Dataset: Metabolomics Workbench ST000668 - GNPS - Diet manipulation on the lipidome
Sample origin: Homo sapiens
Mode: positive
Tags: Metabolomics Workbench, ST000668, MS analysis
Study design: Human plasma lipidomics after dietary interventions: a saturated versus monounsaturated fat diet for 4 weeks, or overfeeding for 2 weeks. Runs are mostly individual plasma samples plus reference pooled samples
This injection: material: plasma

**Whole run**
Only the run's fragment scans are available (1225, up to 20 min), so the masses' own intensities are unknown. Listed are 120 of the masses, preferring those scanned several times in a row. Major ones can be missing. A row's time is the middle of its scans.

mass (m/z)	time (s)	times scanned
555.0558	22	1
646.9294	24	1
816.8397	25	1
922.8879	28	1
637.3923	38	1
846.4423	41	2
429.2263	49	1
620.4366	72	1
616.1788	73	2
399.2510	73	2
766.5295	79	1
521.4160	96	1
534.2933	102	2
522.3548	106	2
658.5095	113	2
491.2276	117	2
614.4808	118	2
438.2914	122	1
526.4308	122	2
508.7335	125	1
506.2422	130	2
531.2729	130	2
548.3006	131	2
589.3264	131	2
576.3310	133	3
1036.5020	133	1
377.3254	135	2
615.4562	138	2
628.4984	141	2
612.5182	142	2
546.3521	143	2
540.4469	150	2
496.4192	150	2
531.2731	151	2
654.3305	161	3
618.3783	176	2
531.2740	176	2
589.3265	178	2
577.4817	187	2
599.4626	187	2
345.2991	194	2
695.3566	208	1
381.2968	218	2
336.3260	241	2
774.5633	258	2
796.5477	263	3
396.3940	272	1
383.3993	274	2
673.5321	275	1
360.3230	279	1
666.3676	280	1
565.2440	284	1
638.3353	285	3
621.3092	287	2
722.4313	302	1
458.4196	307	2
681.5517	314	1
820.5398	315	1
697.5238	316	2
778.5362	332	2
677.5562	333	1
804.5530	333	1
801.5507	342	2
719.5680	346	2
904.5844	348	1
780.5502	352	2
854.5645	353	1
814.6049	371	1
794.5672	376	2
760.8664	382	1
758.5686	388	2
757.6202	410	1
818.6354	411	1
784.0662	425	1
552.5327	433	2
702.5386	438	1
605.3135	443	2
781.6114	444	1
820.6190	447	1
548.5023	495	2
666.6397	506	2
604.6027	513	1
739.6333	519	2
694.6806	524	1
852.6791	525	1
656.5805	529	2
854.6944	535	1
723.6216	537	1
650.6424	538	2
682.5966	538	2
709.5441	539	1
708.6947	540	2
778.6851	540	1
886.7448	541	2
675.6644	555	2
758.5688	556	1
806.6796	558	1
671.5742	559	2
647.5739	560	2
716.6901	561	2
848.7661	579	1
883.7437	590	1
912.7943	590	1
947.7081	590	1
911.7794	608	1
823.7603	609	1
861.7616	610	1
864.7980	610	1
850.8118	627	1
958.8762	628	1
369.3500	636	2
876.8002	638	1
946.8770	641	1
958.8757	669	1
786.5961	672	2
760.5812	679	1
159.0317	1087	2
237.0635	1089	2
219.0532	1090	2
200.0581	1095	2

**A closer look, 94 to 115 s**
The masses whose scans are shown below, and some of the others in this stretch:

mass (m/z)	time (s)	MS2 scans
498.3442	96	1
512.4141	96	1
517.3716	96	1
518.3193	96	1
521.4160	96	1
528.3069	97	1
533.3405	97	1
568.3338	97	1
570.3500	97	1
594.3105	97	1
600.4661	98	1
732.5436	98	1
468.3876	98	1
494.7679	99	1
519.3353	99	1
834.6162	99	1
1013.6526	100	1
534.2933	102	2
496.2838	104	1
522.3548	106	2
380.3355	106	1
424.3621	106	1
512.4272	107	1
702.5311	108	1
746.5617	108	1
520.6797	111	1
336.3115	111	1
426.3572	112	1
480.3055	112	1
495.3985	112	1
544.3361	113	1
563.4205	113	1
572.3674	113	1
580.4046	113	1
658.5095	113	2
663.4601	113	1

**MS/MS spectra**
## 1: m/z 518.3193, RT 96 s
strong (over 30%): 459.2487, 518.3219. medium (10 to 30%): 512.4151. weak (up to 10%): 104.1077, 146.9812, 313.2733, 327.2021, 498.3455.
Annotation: Probably LPC 16:0, C24H50NO7P, as [M+Na]+. (p = 0.76).
Fragment ions:
  518.3219 = precursor
  459.2487 = C21H41NaO7P+ loss of C3H9N
  313.2733 = C19H37O3+
  146.9812 = C2H5NaO4P+
  104.1077 = C5H14NO+

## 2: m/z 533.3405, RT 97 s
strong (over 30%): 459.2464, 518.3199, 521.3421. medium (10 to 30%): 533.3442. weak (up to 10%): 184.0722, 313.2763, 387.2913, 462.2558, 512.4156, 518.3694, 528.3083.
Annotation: Candidate ion formulas, none certain: C26H49N2O9+, score 0.11.

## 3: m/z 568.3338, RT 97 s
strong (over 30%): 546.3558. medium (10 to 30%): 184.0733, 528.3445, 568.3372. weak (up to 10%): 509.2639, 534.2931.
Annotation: Composition C28H52NNaO7P+; not identified further. This ion alone may not settle the call. Much of the strong signal is not assigned to this ion.

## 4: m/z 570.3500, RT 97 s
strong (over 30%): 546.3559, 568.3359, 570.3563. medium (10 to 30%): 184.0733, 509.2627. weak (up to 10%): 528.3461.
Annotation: Best ion formula, uncertain: C30H53NO7P+.

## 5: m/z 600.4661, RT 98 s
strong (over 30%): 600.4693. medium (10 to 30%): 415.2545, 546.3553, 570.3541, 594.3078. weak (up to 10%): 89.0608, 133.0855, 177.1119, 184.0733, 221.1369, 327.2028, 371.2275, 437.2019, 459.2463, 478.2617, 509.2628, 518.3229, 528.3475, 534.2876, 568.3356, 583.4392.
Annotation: [M+NH4]+ of C30H62O10; a weak lead is Polidocanol, CCCCCCCCCCCCOCCOCCOCCOCCOCCOCCOCCOCCOCCO or something close to it.

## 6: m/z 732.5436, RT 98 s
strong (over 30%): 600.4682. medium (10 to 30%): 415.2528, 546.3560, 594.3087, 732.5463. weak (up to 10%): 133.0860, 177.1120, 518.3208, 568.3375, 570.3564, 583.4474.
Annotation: Best ion formula, uncertain: C36H78NO13+. This scan alone may not settle the call.

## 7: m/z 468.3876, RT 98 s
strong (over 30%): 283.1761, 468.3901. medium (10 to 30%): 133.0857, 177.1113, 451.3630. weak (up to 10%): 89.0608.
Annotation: Ion C24H54NO7+, likely [M+NH4]+ of C24H50O7; structure open. (p = 0.98). Likely class: Organooxygen compounds.
Fragment ions:
  468.3901 = precursor
  451.3630 = C24H51O7+ loss of NH3
  283.1761 = C12H27O7+
Chance of each structure for C24H50O7 [M+NH4]+:
  Hexaethylene glycol monododecyl ether, CCCCCCCCCCCCOCCOCCOCCOCCOCCOCCO 45%
  CCCCCCCCCCC(C)OCCOCCOCCOCCOCCOCCO (in silico) 4%
  CCCCCCCC(CCCC)OCCOCCOCCOCCOCCOCCO 3%
  none of these 48%

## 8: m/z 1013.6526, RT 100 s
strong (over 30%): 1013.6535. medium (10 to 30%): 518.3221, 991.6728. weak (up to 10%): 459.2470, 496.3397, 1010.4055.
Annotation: Elutes with scan 1, and together they fit one molecule, C24H50NO7P, as [M+Na]+ there and [2M+Na]+ here. The ion is then C48H100N2NaO14P2+.

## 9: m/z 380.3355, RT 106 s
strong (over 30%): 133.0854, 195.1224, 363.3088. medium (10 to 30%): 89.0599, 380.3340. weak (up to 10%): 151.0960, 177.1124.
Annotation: [M+NH4]+ of C20H42O5; probably 3,6,9,12-Tetraoxatetracosan-1-ol, CCCCCCCCCCCCOCCOCCOCCOCCO or a near isomer. (p = 0.79). Likely class: Organooxygen compounds.
Fragment ions:
  380.3340 = precursor
  363.3088 = C20H43O5+ loss of NH3
  195.1224 = C8H19O5+
  151.0960 = C6H15O4+

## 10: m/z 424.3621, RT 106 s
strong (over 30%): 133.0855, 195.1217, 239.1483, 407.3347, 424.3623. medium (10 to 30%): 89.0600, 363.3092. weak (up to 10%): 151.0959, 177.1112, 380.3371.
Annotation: [M+NH4]+ of C22H46O6; probably Laureth-5, CCCCCCCCCCCCOCCOCCOCCOCCOCCO or a near isomer. (p = 0.77). Likely class: Organooxygen compounds.
Fragment ions:
  424.3623 = precursor
  407.3347 = C22H47O6+ loss of NH3
  363.3092 = C20H43O5+ loss of C2H7NO
  239.1483 = C10H23O6+
  195.1217 = C8H19O5+
  151.0959 = C6H15O4+

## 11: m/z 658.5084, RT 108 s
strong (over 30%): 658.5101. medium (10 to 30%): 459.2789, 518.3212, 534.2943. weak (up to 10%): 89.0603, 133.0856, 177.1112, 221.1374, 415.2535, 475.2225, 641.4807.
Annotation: Best ion formula, uncertain: C33H72NO11+. (p = 0.71).
Fragment ions:
  658.5101 = precursor
  641.4807 = C33H69O11+ loss of NH3
  459.2789 = C20H43O11+
  415.2535 = C18H39O10+
  177.1112 = C8H17O4+
  133.0856 = C6H13O3+
  89.0603 = C4H9O2+
Chance of each structure for C33H68O11 [M+NH4]+:
  CCCCCCCCCCCC(C)OCCOCCOCCOCCOCCOCCOCCOCCOCCOCCO 28%
  C13-Alcohol-10-ethoxylate, CCCCCCCCCCCCCOCCOCCOCCOCCOCCOCCOCCOCCOCCOCCO 10%
  none of these 62%

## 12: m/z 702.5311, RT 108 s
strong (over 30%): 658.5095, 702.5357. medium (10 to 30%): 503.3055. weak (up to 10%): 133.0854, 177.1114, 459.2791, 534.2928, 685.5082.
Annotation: Candidate ion formulas, none certain: C39H76NO7S+, score 0.13.

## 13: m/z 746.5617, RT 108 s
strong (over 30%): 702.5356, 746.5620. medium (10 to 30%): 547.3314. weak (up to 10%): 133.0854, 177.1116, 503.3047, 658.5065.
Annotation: Best ion formula, uncertain: C37H80NO13+. The call may need more than this one scan.

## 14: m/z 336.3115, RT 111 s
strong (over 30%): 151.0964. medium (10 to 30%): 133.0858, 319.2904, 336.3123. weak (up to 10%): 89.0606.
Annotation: [M+NH4]+ of C18H38O4; a weak lead is Triethylene Glycol Monododecyl Ether, CCCCCCCCCCCCOCCOCCOCCO or something close to it. This scan alone may not settle the call. (p = 0.57).
Fragment ions:
  336.3123 = precursor
  151.0964 = C6H15O4+
Chance of each structure for C18H38O4 [M+NH4]+:
  Triethylene Glycol Monododecyl Ether, CCCCCCCCCCCCOCCOCCOCCO 43%
  none of these 57%

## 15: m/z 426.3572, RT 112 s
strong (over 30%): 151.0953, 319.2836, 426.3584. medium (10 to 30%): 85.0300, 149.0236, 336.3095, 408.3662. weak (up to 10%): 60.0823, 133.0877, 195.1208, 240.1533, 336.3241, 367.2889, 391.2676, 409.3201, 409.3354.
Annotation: Best ion formula, uncertain: C25H48NO4+. The call may need more than this one scan. (p = 0.55).
Fragment ions:
  426.3584 = precursor
  319.2836 = C18H39O4+
  151.0953 = C6H15O4+

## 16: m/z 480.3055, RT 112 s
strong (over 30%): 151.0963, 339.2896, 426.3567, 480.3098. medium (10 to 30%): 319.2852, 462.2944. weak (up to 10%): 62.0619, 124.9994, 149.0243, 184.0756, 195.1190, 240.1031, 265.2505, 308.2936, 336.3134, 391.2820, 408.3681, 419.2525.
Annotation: Composition C23H47NO7P+; not identified further. (p = 0.95). Likely class: Glycerophospholipids.
Fragment ions:
  480.3098 = precursor
  462.2944 = C23H45NO6P+ loss of H2O
  339.2896 = C21H39O3+
  319.2852 = C18H39O4+
  308.2936 = C20H38NO+
  184.0756 = C12H10NO+
  151.0963 = C6H15O4+
  149.0243 = C8H5O3+

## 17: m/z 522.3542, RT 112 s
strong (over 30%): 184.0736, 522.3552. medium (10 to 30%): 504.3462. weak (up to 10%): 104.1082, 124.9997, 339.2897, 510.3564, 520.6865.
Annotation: Fragments are those of a lysophosphatidylcholine. Mass fits LPC 18:1, C26H52NO7P, as [M+H]+.
Fragment ions:
  522.3552 = precursor
  504.3462 = C26H51NO6P+ loss of H2O
  339.2897 = C21H39O3+
  184.0736 = C5H15NO4P+
  124.9997 = C2H6O4P+

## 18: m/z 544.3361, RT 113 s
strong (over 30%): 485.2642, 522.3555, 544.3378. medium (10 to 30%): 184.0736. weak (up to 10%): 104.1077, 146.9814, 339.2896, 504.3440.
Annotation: Ion C26H52NNaO7P+, likely [M+Na]+ of C26H52NO7P; structure open. (p = 0.99).
Fragment ions:
  544.3378 = precursor
  485.2642 = C23H43NaO7P+ loss of C3H9N
  339.2896 = C21H39O3+
  146.9814 = C2H5NaO4P+
  104.1077 = C5H14NO+

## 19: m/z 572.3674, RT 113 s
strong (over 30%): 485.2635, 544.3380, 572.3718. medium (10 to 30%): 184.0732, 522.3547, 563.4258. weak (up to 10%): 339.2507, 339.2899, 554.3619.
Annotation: Ion C30H55NO7P+, likely [M+H]+ of C30H54NO7P; structure open. (p = 0.77). Likely class: Glycerophospholipids. This scan alone may not settle the call.
Fragment ions:
  572.3718 = precursor
  544.3380 = C28H51NO7P+ loss of C2H4
  522.3547 = C26H53NO7P+ loss of C4H2
  485.2635 = C25H42O7P+ loss of C5H13N
  339.2899 = C21H39O3+
  339.2507 = C20H35O4+
  184.0732 = C5H15NO4P+

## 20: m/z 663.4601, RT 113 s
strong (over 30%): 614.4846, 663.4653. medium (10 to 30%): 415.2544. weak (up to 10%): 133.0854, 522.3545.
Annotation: Best ion formula, uncertain: C33H68NaO11+. This ion alone may not settle the call. Much of the strong signal is not assigned to this ion.

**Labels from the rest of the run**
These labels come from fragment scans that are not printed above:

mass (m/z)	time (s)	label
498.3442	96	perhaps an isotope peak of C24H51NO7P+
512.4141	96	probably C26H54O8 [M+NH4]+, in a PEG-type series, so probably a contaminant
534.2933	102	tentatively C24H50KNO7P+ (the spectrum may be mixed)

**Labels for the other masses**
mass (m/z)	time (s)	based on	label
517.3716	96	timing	probably [M+Na]+ of the molecule that gives 512.4141 (C26H54O8), in a PEG-type series, so probably a contaminant
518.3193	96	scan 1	likely LPC 16:0, C24H50NO7P [M+Na]+
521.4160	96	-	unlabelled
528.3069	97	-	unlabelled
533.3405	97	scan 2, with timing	probably [M+K]+ of the molecule that gives 512.4141 (C26H54O8), in a PEG-type series, so probably a contaminant
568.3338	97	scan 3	probably C28H52NNaO7P+ (the spectrum may be mixed)
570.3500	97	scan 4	tentatively C30H53NO7P+
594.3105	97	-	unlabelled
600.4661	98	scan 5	tentatively Polidocanol or an isomer, C30H62O10 [M+NH4]+, usually a lab contaminant
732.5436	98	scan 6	tentatively C36H78NO13+
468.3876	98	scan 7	probably C24H50O7 [M+NH4]+, in a PEG-type series, so probably a contaminant
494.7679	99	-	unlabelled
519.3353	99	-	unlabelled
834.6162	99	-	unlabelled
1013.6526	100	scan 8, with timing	probably [2M+Na]+ of the molecule that gives 518.3193 (likely LPC 16:0)
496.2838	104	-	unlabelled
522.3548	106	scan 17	LPC 18:1, C26H52NO7P [M+H]+
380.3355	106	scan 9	likely 3,6,9,12-Tetraoxatetracosan-1-ol or an isomer, C20H42O5 [M+NH4]+, usually a lab contaminant
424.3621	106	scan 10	likely Laureth-5 or an isomer, C22H46O6 [M+NH4]+, usually a lab contaminant
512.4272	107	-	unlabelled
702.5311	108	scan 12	unlabelled
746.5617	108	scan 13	tentatively C37H80NO13+
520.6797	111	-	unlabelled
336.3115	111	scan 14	tentatively Triethylene Glycol Monododecyl Ether or an isomer, C18H38O4 [M+NH4]+, usually a lab contaminant
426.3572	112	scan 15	tentatively C25H48NO4+
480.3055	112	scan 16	C23H47NO7P+
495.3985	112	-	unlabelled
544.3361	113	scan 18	probably C26H52NO7P [M+Na]+
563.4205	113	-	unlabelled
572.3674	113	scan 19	probably C30H54NO7P [M+H]+
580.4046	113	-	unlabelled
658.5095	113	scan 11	tentatively C33H72NO11+
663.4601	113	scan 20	tentatively C33H68NaO11+ (the spectrum may be mixed)

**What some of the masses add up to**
- At 96 s, 3 masses probably come from one molecule, C26H54O8, in a PEG-type series, so probably a contaminant: 512.4141 [M+NH4]+, 517.3716 [M+Na]+ and 533.3405 [M+K]+.
- At 96 s, 2 masses probably come from one molecule, likely LPC 16:0 (C24H50NO7P): 518.3193 [M+Na]+ and 1013.6526 [2M+Na]+.